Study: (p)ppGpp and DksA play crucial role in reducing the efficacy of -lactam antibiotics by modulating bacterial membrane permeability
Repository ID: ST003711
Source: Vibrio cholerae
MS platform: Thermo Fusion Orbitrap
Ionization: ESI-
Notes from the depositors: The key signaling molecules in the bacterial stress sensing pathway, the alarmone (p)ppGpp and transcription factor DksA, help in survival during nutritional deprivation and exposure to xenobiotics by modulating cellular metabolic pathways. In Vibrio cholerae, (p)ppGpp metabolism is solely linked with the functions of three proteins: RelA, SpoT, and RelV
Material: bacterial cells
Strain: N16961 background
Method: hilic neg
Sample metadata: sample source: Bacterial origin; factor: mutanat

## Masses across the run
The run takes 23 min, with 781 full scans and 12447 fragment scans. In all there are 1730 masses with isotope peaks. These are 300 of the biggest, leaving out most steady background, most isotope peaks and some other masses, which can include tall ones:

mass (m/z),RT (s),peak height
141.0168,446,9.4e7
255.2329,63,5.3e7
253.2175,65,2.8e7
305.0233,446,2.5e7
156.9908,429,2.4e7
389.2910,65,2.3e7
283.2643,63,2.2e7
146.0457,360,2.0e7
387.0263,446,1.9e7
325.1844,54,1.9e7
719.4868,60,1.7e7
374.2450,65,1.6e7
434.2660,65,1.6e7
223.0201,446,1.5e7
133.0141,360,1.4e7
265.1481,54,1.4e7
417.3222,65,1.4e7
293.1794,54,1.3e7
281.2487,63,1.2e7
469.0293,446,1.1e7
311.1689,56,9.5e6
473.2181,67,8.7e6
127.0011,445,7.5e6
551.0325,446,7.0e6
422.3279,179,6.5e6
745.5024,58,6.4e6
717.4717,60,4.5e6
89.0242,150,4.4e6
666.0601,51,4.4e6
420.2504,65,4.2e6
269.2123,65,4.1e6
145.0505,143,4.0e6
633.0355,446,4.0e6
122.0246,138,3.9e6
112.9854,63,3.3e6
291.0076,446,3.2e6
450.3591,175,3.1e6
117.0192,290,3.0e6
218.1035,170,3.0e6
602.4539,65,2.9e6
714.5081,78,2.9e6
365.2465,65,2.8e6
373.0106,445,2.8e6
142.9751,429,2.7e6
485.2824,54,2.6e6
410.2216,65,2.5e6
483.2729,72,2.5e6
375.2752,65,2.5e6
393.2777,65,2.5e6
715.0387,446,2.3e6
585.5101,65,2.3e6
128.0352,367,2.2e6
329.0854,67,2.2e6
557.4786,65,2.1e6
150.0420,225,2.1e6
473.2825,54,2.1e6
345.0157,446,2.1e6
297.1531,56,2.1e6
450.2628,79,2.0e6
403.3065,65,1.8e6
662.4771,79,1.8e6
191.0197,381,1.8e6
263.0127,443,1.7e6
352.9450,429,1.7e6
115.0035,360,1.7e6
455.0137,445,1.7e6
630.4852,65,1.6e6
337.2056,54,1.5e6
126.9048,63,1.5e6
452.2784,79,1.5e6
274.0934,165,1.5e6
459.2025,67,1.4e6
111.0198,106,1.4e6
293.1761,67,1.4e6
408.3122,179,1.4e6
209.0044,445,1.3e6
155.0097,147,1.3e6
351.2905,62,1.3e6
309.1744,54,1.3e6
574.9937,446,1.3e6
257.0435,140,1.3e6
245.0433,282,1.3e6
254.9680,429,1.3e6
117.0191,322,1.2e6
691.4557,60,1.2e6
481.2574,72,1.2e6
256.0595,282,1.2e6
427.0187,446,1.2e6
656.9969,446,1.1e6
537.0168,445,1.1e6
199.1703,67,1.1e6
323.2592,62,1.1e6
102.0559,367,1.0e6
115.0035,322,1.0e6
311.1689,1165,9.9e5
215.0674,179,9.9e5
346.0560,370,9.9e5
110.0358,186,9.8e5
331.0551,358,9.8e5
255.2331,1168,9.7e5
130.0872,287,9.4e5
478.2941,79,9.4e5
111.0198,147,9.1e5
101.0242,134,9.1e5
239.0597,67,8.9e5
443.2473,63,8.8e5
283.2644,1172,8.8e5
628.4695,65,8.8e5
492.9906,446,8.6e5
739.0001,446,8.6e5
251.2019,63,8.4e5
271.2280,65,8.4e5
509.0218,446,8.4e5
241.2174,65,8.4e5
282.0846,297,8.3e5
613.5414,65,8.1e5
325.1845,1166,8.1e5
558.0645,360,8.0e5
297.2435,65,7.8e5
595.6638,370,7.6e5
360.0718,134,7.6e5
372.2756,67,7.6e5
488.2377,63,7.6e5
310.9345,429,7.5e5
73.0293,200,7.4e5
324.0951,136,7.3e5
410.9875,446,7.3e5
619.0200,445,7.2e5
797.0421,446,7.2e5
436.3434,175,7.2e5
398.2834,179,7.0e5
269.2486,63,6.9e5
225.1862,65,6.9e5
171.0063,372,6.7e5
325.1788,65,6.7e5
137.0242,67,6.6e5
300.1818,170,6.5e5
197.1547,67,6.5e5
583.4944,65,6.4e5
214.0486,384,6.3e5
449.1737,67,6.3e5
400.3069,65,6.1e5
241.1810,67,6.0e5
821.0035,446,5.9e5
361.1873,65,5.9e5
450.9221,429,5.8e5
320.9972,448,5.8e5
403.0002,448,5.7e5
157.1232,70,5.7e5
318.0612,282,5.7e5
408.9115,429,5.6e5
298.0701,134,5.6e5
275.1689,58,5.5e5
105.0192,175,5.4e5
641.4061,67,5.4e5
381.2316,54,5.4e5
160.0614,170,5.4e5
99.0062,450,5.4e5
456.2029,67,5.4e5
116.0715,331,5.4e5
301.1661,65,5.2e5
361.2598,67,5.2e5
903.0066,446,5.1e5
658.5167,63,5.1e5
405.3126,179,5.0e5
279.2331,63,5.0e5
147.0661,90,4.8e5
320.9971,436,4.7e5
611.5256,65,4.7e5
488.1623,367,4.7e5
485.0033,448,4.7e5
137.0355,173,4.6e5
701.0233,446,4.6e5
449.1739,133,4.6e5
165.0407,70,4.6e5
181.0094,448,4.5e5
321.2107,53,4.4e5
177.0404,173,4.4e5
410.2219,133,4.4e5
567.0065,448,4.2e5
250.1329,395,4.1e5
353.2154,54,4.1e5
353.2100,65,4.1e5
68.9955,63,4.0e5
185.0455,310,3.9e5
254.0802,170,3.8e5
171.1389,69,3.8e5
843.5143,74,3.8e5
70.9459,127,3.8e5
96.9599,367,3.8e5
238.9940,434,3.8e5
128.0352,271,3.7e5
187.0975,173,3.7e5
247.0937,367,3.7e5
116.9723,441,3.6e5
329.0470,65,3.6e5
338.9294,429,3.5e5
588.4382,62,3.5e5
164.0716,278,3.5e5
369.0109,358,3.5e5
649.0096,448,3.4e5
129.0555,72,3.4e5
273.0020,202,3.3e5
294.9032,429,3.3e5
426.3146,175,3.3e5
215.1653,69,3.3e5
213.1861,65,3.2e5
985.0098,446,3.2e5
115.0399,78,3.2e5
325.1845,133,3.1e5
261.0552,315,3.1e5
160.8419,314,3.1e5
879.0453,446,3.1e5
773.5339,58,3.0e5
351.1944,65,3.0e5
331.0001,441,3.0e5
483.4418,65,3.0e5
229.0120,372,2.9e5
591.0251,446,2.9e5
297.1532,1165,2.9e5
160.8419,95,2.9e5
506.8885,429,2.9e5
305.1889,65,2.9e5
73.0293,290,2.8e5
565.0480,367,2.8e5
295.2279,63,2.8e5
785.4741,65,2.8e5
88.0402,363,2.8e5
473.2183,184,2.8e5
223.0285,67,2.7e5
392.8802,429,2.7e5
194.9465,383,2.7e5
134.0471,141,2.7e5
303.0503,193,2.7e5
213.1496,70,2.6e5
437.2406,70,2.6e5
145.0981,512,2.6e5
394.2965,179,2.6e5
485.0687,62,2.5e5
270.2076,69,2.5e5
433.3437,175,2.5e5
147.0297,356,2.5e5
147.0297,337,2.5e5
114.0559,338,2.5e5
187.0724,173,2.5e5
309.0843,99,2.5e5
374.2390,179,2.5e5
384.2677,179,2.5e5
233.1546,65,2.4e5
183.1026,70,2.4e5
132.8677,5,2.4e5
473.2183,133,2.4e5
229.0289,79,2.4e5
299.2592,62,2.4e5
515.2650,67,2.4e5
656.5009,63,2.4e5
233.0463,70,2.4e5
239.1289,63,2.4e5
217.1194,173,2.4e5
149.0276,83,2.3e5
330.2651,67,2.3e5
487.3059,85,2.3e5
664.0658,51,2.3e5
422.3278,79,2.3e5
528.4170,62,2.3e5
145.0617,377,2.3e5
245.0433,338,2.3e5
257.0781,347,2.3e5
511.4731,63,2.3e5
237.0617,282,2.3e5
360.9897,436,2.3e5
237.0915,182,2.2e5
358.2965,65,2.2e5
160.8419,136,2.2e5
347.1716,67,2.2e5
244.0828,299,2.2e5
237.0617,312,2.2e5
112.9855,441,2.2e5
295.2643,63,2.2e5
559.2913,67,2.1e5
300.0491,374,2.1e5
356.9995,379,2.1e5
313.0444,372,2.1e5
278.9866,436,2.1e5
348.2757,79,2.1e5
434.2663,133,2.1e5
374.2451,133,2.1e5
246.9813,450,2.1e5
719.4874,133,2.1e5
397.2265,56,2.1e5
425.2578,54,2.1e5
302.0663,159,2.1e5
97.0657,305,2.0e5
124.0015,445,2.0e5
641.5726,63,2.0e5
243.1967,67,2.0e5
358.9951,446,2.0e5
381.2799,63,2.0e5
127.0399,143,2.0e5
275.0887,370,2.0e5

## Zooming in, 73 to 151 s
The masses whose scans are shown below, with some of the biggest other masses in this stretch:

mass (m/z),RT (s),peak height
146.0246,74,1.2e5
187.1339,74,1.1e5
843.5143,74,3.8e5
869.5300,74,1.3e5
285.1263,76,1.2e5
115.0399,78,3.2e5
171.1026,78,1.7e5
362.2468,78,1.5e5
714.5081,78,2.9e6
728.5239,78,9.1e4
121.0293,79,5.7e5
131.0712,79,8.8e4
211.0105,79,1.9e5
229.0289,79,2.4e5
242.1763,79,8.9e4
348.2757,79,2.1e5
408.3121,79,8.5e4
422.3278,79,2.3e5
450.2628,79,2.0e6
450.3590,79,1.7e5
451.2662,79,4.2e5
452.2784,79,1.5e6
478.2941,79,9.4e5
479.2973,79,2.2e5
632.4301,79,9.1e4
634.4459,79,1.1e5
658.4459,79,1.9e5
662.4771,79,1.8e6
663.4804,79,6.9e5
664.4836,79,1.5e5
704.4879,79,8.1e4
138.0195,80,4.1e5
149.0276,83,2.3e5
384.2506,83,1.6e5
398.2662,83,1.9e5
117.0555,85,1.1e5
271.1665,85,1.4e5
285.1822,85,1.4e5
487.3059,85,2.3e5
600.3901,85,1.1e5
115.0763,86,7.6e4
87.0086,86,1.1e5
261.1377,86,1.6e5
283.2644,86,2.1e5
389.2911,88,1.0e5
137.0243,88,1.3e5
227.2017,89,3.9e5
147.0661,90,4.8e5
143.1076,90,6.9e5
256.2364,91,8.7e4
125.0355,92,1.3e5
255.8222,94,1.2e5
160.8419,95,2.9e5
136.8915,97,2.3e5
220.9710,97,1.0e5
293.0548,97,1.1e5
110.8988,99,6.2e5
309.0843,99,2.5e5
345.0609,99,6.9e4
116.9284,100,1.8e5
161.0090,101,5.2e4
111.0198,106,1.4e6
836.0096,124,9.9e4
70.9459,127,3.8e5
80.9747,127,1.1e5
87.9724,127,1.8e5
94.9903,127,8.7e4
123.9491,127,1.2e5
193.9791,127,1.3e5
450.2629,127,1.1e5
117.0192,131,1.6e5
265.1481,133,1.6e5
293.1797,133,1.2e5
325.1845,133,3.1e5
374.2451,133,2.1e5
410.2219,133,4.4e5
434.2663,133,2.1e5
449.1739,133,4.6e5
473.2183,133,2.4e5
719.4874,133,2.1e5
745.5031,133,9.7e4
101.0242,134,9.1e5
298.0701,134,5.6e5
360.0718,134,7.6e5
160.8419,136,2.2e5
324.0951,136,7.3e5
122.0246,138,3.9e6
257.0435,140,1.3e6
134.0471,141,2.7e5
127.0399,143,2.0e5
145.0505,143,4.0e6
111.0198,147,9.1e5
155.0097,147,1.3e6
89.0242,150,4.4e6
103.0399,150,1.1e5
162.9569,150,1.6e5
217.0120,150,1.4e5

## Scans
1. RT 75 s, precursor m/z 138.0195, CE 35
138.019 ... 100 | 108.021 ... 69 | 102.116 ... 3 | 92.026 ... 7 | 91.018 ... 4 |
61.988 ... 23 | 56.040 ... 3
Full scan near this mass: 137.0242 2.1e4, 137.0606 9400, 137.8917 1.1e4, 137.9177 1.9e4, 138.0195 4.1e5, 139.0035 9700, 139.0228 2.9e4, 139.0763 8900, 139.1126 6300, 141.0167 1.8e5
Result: The ion is C6H4NO3-.

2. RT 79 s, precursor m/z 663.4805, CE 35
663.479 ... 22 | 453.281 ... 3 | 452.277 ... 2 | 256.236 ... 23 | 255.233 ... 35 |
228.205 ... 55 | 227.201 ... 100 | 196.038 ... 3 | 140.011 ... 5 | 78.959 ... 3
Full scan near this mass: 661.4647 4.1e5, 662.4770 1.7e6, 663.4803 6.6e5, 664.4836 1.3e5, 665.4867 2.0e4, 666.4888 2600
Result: [M-H]- of PE 30:0, C35H70NO8P. The selected precursor is its M+1 isotope peak. Estimated probability 0.92.

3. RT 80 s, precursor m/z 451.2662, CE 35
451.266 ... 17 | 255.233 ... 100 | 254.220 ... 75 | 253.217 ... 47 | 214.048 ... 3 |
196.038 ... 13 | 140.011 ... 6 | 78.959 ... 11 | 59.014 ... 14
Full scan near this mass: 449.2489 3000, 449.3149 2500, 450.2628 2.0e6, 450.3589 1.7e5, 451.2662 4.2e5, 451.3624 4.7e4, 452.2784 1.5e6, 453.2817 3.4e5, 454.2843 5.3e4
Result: Probably LPE 16:1, C21H42NO7P, as [M-H]-. The selected precursor is its M+1 isotope peak. Estimated probability 0.79.

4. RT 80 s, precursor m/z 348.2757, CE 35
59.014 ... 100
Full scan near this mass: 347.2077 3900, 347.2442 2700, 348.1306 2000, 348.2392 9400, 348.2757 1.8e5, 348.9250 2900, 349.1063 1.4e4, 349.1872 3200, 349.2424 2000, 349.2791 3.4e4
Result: The ion is C18H38NO5-. A better scan would help confirm this. Estimated probability 0.94.
Annotated peaks: m/z 59.014 C2H3O2-
Structure candidates for C18H39NO5 [M-H]-, most likely first: 6-(dodecylamino)hexane-1,2,3,4,5-pentol, CCCCCCCCCCCCNCC(O)C(O)C(O)C(O)CO: 0.12; none of these: 0.88

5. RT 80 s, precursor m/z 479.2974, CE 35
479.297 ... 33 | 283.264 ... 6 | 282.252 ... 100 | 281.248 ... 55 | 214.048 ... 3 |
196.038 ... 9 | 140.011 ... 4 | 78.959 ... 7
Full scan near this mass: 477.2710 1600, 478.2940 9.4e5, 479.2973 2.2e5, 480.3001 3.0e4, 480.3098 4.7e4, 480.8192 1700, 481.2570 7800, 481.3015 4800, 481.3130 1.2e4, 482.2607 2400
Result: The ion is C23H45NO7P-. The selected precursor is its M+1 isotope peak.

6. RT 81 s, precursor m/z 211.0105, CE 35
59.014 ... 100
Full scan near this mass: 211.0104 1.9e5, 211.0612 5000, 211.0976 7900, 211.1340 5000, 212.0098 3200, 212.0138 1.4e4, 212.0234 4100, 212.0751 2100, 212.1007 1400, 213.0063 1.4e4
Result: Tentative composition C6H11O4S2-. A better scan would help confirm this. Estimated probability 0.89.
Annotated peaks: m/z 59.014 C2H3O2-

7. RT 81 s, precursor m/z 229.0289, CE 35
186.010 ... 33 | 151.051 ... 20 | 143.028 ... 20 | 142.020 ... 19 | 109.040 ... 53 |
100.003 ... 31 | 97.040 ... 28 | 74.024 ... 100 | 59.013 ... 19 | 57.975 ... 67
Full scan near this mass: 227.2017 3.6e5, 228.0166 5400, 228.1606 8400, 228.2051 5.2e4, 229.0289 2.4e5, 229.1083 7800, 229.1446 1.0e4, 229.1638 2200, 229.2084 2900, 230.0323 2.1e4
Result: Ion C8H9N2O4S-, likely [M-H]- of C8H10N2O4S; structure open. Estimated probability 0.97. Class: Carboxylic acids and derivatives.
Annotated peaks: m/z 186.010 C6H6N2O3S-•; m/z 151.051 C7H7N2O2- loss of CH2O2S; m/z 143.028 C5H7N2OS- loss of C3H2O3; m/z 142.020 C5H6N2OS-•; m/z 109.040 C5H5N2O-; m/z 100.003 C3H2NO3-; m/z 97.040 C4H5N2O-; m/z 74.024 C2H4NO2-; m/z 59.013 C2H3O2-; m/z 57.975 CNS-

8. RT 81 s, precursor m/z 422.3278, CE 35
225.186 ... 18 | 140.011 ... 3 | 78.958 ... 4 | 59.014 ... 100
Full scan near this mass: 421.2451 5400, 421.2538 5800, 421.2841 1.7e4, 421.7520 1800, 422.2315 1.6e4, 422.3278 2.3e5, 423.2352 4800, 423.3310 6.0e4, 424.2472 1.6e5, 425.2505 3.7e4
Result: Formula C25H45NO4 ([M-H]-), rings plus double bonds: 4. No structure assigned.
Annotated peaks: m/z 225.186 C14H25O2-; m/z 59.014 C2H3O2-

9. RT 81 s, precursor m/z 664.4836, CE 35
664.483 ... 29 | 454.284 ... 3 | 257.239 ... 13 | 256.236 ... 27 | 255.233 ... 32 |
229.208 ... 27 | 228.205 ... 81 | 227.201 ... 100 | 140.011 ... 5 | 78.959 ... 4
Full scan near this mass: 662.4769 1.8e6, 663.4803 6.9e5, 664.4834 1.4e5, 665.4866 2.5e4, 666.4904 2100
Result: Probably PE 30:0, C35H70NO8P, as [M-H]-. The selected precursor is its M+2 isotope peak. Estimated probability 0.81.

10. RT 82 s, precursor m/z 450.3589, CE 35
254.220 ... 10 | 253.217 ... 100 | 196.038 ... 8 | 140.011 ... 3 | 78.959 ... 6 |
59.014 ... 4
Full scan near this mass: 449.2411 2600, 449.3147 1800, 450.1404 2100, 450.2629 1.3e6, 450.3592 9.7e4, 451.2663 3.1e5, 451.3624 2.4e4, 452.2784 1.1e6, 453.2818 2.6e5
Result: The ion is C27H48NO4-. A better scan would help confirm this. Estimated probability 0.94. The spectrum may be mixed.
Annotated peaks: m/z 253.217 C16H29O2-

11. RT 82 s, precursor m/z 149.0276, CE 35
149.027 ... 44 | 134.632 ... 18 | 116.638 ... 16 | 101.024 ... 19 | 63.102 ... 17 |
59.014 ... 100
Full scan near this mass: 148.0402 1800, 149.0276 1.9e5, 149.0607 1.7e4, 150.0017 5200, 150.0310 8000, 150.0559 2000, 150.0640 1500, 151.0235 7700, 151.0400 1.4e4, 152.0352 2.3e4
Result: Ion C5H9O3S-, likely [M-H]- of C5H10O3S; structure open. Estimated probability 0.84.
Annotated peaks: m/z 149.027 C5H9O3S- (precursor); m/z 101.024 C4H5O3- loss of CH4S; m/z 59.014 C2H3O2- loss of C3H6OS

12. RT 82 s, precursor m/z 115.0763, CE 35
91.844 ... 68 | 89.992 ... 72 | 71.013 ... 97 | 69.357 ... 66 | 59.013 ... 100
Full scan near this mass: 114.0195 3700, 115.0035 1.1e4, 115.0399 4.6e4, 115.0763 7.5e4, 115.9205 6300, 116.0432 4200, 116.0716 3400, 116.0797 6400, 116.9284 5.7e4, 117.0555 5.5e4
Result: Tentative composition C6H11O2-. Some main peaks are unassigned, so the spectrum may be mixed.

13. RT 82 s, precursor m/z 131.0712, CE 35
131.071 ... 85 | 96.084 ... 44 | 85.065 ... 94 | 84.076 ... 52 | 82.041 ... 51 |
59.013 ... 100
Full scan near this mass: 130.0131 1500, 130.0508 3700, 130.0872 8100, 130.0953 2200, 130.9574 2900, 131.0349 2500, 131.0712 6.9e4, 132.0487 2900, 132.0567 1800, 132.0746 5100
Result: Tentative composition C6H11O3-. Estimated probability 0.89.
Annotated peaks: m/z 131.071 C6H11O3- (precursor); m/z 85.065 C5H9O- loss of CH2O2; m/z 59.013 C2H3O2- loss of C4H8O

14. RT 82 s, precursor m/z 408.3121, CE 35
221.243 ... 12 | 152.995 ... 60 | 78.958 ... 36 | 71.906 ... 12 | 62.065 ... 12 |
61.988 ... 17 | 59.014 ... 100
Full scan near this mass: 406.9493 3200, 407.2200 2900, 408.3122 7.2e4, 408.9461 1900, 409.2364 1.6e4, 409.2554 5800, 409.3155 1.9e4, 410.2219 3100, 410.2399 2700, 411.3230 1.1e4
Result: Tentative composition C24H42NO4-. A better scan would help confirm this. Some main peaks are unassigned, so the spectrum may be mixed.

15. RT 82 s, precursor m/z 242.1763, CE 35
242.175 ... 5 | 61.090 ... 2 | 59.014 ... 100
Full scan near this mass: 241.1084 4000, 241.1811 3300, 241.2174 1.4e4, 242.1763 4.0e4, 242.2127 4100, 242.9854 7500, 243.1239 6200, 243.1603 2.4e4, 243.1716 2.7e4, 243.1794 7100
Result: Ion C13H24NO3-, likely [M-H]- of C13H25NO3; structure open. A better scan would help confirm this. Estimated probability 0.76.
Annotated peaks: m/z 242.175 C13H24NO3- (precursor); m/z 59.014 C2H3O2-

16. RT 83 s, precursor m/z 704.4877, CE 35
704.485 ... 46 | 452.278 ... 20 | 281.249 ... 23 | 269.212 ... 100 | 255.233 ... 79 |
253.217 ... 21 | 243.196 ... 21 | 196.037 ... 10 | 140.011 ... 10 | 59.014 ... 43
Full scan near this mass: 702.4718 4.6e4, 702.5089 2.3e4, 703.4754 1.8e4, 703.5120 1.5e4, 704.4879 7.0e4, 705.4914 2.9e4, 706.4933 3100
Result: A weak lead: PE 32:1;O, C37H72NO9P, [M-H]-. Estimated probability 0.61.
Annotated peaks: m/z 704.485 C37H71NO9P- (precursor); m/z 452.278 C21H43NO7P-; m/z 269.212 C16H29O3-; m/z 255.233 C16H31O2-; m/z 253.217 C16H29O2-; m/z 243.196 C14H27O3-; m/z 196.037 C5H11NO5P-; m/z 140.011 C2H7NO4P-; m/z 59.014 C2H3O2-

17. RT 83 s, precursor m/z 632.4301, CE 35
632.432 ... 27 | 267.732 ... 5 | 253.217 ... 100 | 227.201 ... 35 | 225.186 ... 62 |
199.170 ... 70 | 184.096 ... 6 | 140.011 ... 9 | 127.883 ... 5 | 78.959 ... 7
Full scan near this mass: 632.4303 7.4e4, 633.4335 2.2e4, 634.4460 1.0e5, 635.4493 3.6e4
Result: Lipid: PE 28:1 (C33H64NO8P, [M-H]-). Sum composition; the individual chains are not resolved.
Annotated peaks: m/z 632.432 C33H63NO8P- (precursor); m/z 253.217 C16H29O2-; m/z 227.201 C14H27O2-; m/z 225.186 C14H25O2-; m/z 199.170 C12H23O2-; m/z 140.011 C2H7NO4P-; m/z 78.959 O3P-

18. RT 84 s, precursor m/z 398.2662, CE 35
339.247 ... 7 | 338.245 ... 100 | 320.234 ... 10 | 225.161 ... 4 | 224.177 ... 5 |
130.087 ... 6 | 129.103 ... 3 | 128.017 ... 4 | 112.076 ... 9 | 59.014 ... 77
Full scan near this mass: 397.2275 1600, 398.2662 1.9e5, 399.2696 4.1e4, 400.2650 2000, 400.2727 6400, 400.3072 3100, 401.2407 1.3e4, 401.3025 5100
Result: Tentative composition C20H36N3O5-. Estimated probability 0.89.
Annotated peaks: m/z 338.245 C18H32N3O3- loss of C2H4O2; m/z 320.234 C18H30N3O2- loss of C2H6O3; m/z 225.161 C12H21N2O2-; m/z 224.177 C12H22N3O-; m/z 130.087 C6H12NO2-; m/z 112.076 C6H10NO-; m/z 59.014 C2H3O2-

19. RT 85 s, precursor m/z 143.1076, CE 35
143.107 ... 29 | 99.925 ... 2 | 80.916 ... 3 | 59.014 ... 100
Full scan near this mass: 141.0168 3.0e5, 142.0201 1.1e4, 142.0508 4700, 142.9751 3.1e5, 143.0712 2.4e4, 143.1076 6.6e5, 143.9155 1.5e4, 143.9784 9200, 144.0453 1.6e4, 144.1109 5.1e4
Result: Ion C8H15O2-, likely [M-H]- of C8H16O2; structure open. Estimated probability 0.79.
Annotated peaks: m/z 143.107 C8H15O2- (precursor); m/z 59.014 C2H3O2- loss of C6H12
Structure candidates for C8H16O2 [M-H]-, most likely first: Hexyl acetate, CCCCCCOC(C)=O: 0.09; octanoate, CCCCCCCC(=O)O: 0.09; none of these: 0.82

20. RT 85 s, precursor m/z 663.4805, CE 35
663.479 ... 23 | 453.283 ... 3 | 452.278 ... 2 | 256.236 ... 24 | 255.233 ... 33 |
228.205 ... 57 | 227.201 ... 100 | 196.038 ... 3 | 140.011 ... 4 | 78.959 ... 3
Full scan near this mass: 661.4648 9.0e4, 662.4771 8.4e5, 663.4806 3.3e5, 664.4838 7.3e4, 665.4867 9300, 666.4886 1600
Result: [M-H]- of PE 30:0, C35H70NO8P. The selected precursor is its M+1 isotope peak. Estimated probability 0.92.

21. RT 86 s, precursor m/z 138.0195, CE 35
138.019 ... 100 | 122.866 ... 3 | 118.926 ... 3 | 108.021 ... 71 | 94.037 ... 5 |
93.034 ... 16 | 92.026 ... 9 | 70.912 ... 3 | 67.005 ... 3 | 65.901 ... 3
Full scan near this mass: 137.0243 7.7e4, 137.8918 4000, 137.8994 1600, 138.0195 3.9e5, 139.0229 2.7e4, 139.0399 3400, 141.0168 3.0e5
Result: The ion is C6H4NO3-. A better scan would help confirm this.

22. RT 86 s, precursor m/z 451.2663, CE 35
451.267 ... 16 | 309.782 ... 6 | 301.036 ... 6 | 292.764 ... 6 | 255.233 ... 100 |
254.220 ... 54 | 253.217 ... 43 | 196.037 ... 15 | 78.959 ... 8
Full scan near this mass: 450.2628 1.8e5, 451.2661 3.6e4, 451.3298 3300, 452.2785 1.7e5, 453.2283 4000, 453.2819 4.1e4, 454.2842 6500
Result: Probably LPE 16:1, C21H42NO7P, as [M-H]-. The selected precursor is its M+1 isotope peak. Estimated probability 0.79.

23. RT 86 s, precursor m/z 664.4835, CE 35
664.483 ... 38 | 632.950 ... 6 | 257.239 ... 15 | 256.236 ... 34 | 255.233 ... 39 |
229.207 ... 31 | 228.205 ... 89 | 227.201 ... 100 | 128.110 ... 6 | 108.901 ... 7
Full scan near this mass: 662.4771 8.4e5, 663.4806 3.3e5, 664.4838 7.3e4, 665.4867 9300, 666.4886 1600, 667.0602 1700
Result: Probably PE 30:0, C35H70NO8P, as [M-H]-. The selected precursor is its M+2 isotope peak. Estimated probability 0.88.

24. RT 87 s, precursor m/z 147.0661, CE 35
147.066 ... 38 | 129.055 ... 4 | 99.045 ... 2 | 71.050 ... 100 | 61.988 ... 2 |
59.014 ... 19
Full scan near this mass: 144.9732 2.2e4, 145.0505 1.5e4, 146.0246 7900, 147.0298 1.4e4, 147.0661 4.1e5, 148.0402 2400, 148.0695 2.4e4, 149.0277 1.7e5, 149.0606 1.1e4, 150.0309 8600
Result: The ion is C6H11O4-. Estimated probability 0.99.
Annotated peaks: m/z 147.066 C6H11O4- (precursor); m/z 71.050 C4H7O- loss of C2H4O3; m/z 59.014 C2H3O2- loss of C4H8O2

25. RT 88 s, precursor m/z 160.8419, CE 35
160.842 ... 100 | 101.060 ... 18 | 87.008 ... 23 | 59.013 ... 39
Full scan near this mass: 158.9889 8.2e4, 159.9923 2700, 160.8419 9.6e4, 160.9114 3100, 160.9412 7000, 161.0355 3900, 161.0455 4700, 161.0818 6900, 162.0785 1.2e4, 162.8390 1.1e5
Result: Reads as inorganic or metal-containing ion. A better scan would help confirm this. Estimated probability 0.78.

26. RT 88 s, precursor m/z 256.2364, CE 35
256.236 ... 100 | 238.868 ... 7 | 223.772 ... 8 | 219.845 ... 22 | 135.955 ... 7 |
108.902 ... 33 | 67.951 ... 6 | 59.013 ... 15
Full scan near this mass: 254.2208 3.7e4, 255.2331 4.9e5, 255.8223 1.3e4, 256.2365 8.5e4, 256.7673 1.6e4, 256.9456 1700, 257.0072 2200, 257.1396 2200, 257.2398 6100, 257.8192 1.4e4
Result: The ion is C16H31O2-. The selected precursor is its M+1 isotope peak.

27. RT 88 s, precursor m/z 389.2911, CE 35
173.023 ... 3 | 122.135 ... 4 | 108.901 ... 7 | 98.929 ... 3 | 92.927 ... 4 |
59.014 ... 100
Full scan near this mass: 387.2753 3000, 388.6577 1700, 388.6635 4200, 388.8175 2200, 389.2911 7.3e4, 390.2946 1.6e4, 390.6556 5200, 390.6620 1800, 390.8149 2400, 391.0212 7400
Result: Tentative composition C21H41O6-. Estimated probability 0.80.
Annotated peaks: m/z 59.014 C2H3O2-

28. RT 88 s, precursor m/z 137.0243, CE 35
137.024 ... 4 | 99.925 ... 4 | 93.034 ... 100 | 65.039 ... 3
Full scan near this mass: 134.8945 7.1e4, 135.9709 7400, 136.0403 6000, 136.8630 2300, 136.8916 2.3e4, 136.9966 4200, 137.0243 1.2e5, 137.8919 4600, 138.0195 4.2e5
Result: Tentatively Salicylic acid, O=C(O)c1ccccc1O (C7H6O3, [M-H]-). Estimated probability 0.50.
Annotated peaks: m/z 137.024 C7H5O3- (precursor); m/z 93.034 C6H5O- loss of CO2
Structure candidates for C7H6O3 [M-H]-, most likely first: Salicylic acid, O=C(O)c1ccccc1O: 0.50; 4-Hydroxybenzoic acid, O=C(O)c1ccc(O)cc1: 0.07; 3,4-Dihydroxybenzaldehyde, O=Cc1ccc(O)c(O)c1: 0.04; none of these: 0.39

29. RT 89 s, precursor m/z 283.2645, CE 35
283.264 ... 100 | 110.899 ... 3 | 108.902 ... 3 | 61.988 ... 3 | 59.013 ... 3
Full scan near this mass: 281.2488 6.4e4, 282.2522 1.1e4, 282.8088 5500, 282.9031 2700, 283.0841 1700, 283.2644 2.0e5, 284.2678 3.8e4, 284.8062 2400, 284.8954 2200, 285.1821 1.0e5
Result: The ion is C18H35O2-.

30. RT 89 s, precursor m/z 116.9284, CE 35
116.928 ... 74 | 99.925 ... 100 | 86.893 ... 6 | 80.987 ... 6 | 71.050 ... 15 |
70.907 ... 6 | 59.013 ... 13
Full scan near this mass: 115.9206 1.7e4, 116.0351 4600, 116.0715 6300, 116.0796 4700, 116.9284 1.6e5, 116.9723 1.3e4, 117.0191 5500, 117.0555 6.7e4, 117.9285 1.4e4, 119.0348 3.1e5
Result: Not annotated.

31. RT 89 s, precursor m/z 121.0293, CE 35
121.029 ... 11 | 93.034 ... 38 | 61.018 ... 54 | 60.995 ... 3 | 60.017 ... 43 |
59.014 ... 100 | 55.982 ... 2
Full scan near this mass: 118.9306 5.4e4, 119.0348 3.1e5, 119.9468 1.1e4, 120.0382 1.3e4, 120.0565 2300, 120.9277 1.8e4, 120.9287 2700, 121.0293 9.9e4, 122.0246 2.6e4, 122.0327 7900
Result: Ion C7H5O2-, likely [M-H]- of C7H6O2; structure open.

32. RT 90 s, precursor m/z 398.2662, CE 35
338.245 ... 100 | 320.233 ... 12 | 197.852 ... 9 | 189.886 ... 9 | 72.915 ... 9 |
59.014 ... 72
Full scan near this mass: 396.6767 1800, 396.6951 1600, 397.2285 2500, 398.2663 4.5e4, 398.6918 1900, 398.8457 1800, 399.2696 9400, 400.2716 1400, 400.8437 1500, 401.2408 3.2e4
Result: Tentative composition C20H36N3O5-. Estimated probability 0.89.
Annotated peaks: m/z 338.245 C18H32N3O3- loss of C2H4O2; m/z 320.233 C18H30N3O2- loss of C2H6O3; m/z 59.014 C2H3O2-

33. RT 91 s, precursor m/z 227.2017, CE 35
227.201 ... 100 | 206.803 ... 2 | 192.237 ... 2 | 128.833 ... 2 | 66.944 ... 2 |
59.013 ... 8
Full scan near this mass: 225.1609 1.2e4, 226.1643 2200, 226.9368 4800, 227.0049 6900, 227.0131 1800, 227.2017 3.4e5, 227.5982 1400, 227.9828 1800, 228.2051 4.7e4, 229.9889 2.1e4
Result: The ion is C14H27O2-. May be an in-source fragment.

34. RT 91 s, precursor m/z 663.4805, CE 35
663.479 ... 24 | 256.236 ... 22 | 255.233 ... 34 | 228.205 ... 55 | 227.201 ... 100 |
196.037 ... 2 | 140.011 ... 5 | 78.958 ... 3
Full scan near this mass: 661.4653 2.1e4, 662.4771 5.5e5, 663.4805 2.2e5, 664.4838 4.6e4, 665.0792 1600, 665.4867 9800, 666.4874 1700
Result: [M-H]- of PE 30:0, C35H70NO8P. The selected precursor is its M+1 isotope peak. Estimated probability 0.92.

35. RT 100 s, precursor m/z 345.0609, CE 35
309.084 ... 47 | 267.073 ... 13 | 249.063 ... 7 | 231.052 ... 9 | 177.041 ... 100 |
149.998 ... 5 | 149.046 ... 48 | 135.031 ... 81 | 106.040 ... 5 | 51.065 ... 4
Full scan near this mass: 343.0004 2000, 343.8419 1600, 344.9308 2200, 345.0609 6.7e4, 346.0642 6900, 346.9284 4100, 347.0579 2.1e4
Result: Ion C12H14ClN4O6-, likely [M+Cl]- of C12H14N4O6; structure open. Estimated probability 0.98.
Annotated peaks: m/z 309.084 C12H13N4O6- loss of HCl; m/z 267.073 C10H11N4O5- loss of C2H3ClO; m/z 249.063 C10H9N4O4- loss of C2H5ClO2; m/z 231.052 C10H7N4O3-; m/z 177.041 C7H5N4O2-; m/z 149.046 C6H5N4O-; m/z 135.031 C5H3N4O-; m/z 106.040 C5H4N3-
Structure candidates for C12H14N4O6 [M+Cl]-, most likely first: CC(=O)OCC1OC(n2cnc3c(=O)[nH]cnc32)C(O)C1O: 0.10; none of these: 0.90

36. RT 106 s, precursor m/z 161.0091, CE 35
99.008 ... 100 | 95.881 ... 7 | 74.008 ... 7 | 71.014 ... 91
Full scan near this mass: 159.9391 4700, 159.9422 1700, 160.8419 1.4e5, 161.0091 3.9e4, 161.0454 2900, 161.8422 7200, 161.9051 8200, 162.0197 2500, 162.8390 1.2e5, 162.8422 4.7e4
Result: The ion is C5H5O6-. Estimated probability 0.98.
Annotated peaks: m/z 99.008 C4H3O3- loss of CH2O3; m/z 71.014 C3H3O2- loss of C2H2O4

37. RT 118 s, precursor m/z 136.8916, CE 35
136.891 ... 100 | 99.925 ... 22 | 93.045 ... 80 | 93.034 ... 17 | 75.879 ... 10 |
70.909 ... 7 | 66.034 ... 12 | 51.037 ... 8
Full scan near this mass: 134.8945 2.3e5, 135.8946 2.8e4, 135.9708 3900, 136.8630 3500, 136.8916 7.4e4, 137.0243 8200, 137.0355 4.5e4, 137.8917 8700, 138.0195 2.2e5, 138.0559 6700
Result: Unknown.

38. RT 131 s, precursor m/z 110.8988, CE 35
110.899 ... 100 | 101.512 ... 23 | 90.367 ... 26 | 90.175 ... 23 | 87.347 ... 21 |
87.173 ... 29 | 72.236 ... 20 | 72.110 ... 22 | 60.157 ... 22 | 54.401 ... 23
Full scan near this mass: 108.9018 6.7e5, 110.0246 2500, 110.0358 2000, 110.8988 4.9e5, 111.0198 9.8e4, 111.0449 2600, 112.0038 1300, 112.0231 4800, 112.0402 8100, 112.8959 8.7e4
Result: Reads as inorganic or metal-containing ion. A better scan would help confirm this. Estimated probability 0.77.

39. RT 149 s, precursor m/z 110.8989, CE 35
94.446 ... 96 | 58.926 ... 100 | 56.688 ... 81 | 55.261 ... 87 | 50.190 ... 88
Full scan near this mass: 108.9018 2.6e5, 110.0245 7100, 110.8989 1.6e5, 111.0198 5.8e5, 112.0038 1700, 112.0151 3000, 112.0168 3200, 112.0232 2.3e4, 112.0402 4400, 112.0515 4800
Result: Reads as inorganic or metal-containing ion. A better scan would help confirm this. Estimated probability 0.78. The spectrum may be mixed.

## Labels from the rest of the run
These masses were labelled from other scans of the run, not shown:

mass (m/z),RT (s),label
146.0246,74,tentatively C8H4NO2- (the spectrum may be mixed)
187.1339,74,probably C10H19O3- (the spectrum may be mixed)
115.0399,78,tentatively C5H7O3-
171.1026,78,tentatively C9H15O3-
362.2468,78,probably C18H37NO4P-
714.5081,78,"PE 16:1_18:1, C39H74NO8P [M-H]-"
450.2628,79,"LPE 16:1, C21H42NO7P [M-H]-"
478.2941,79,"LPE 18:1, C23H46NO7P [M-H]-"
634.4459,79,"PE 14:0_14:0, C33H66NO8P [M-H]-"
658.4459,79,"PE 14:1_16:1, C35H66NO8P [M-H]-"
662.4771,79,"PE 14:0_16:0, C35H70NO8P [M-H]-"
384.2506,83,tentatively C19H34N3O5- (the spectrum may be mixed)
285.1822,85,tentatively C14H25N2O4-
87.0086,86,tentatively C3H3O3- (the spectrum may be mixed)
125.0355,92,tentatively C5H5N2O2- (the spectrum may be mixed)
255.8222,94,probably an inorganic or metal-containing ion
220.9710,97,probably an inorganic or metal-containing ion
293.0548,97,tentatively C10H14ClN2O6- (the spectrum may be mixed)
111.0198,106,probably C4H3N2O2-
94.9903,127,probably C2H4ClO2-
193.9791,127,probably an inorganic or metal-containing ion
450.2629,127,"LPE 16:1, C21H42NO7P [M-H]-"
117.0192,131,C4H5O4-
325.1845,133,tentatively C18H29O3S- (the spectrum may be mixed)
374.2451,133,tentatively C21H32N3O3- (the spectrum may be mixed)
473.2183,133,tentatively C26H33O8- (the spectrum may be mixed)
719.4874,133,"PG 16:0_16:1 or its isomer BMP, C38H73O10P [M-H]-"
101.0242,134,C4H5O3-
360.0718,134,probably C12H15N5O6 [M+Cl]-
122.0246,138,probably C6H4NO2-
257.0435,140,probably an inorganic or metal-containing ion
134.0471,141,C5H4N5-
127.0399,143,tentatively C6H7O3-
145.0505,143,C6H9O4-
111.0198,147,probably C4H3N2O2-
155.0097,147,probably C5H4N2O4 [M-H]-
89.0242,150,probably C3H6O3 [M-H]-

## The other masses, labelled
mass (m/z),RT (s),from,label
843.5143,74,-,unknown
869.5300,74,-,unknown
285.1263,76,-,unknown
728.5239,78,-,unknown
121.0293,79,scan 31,probably C7H6O2 [M-H]-
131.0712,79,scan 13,tentatively C6H11O3-
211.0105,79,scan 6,tentatively C6H11O4S2-
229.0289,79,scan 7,probably C8H10N2O4S [M-H]-
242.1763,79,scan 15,probably C13H25NO3 [M-H]-
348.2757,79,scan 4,probably C18H38NO5-
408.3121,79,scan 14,tentatively C24H42NO4- (the spectrum may be mixed)
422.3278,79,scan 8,probably C25H45NO4 [M-H]-
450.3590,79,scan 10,probably C27H48NO4- (the spectrum may be mixed)
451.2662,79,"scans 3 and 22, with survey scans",probably an isotope peak of 450.2628
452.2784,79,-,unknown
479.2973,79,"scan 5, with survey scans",probably an isotope peak of 478.2941
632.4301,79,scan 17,"PE 28:1, C33H64NO8P [M-H]-"
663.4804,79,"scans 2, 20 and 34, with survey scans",probably an isotope peak of 662.4771
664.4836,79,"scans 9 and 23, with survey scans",probably an isotope peak of 662.4771
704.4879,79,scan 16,"tentatively PE 32:1;O, C37H72NO9P [M-H]-"
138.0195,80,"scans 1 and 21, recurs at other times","probably C6H4NO3- (perhaps background, or a peak's tail)"
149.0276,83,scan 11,probably C5H10O3S [M-H]-
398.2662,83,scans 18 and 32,tentatively C20H36N3O5-
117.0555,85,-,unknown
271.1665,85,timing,probably [M+HCOO]- of the molecule that gives 285.1822 (tentatively C12H22N2O2)
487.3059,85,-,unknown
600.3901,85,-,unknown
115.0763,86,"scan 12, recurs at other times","tentatively C6H11O2- (the spectrum may be mixed) (perhaps background, or a peak's tail)"
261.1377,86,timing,probably [M+Cl]- of the molecule that gives 285.1822 (tentatively C12H22N2O2)
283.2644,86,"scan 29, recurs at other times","probably C18H35O2- (perhaps background, or a peak's tail)"
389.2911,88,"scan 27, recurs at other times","tentatively C21H41O6- (perhaps background, or a peak's tail)"
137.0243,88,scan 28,"tentatively Salicylic acid, C7H6O3 [M-H]-"
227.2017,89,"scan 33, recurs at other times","probably C14H27O2- (perhaps background, or a peak's tail)"
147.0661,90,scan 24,C6H11O4-
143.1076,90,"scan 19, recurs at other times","probably C8H16O2 [M-H]- (perhaps background, or a peak's tail)"
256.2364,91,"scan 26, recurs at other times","perhaps an isotope peak of C16H31O2- (perhaps background, or a peak's tail)"
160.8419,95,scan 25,probably an inorganic or metal-containing ion
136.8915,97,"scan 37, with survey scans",probably an isotope peak of 134.8945
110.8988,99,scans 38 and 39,probably an inorganic or metal-containing ion
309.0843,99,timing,probably [M-H]- of the molecule that gives 345.0609 (C12H14N4O6)
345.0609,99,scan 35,probably C12H14N4O6 [M+Cl]-
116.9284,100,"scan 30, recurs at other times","unknown (perhaps background, or a peak's tail)"
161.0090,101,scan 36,C5H5O6-
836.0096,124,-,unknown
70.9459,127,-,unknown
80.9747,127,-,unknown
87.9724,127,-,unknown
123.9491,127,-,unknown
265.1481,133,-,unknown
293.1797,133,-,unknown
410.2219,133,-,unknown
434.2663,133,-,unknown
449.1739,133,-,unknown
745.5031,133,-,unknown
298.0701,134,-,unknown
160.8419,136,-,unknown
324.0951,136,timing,probably [M-H]- of the molecule that gives 360.0718 (C12H15N5O6)
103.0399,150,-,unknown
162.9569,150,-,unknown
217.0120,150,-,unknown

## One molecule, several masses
- At 85 s, 3 masses probably come from one molecule, C12H22N2O2: 285.1822 [M+CH3COO]-, 271.1665 [M+HCOO]- and 261.1377 [M+Cl]-.
- At 99 s, 2 masses probably come from one molecule, C12H14N4O6: 345.0609 [M+Cl]- and 309.0843 [M-H]-.
- At 134 s, 2 masses probably come from one molecule, C12H15N5O6: 360.0718 [M+Cl]- and 324.0951 [M-H]-.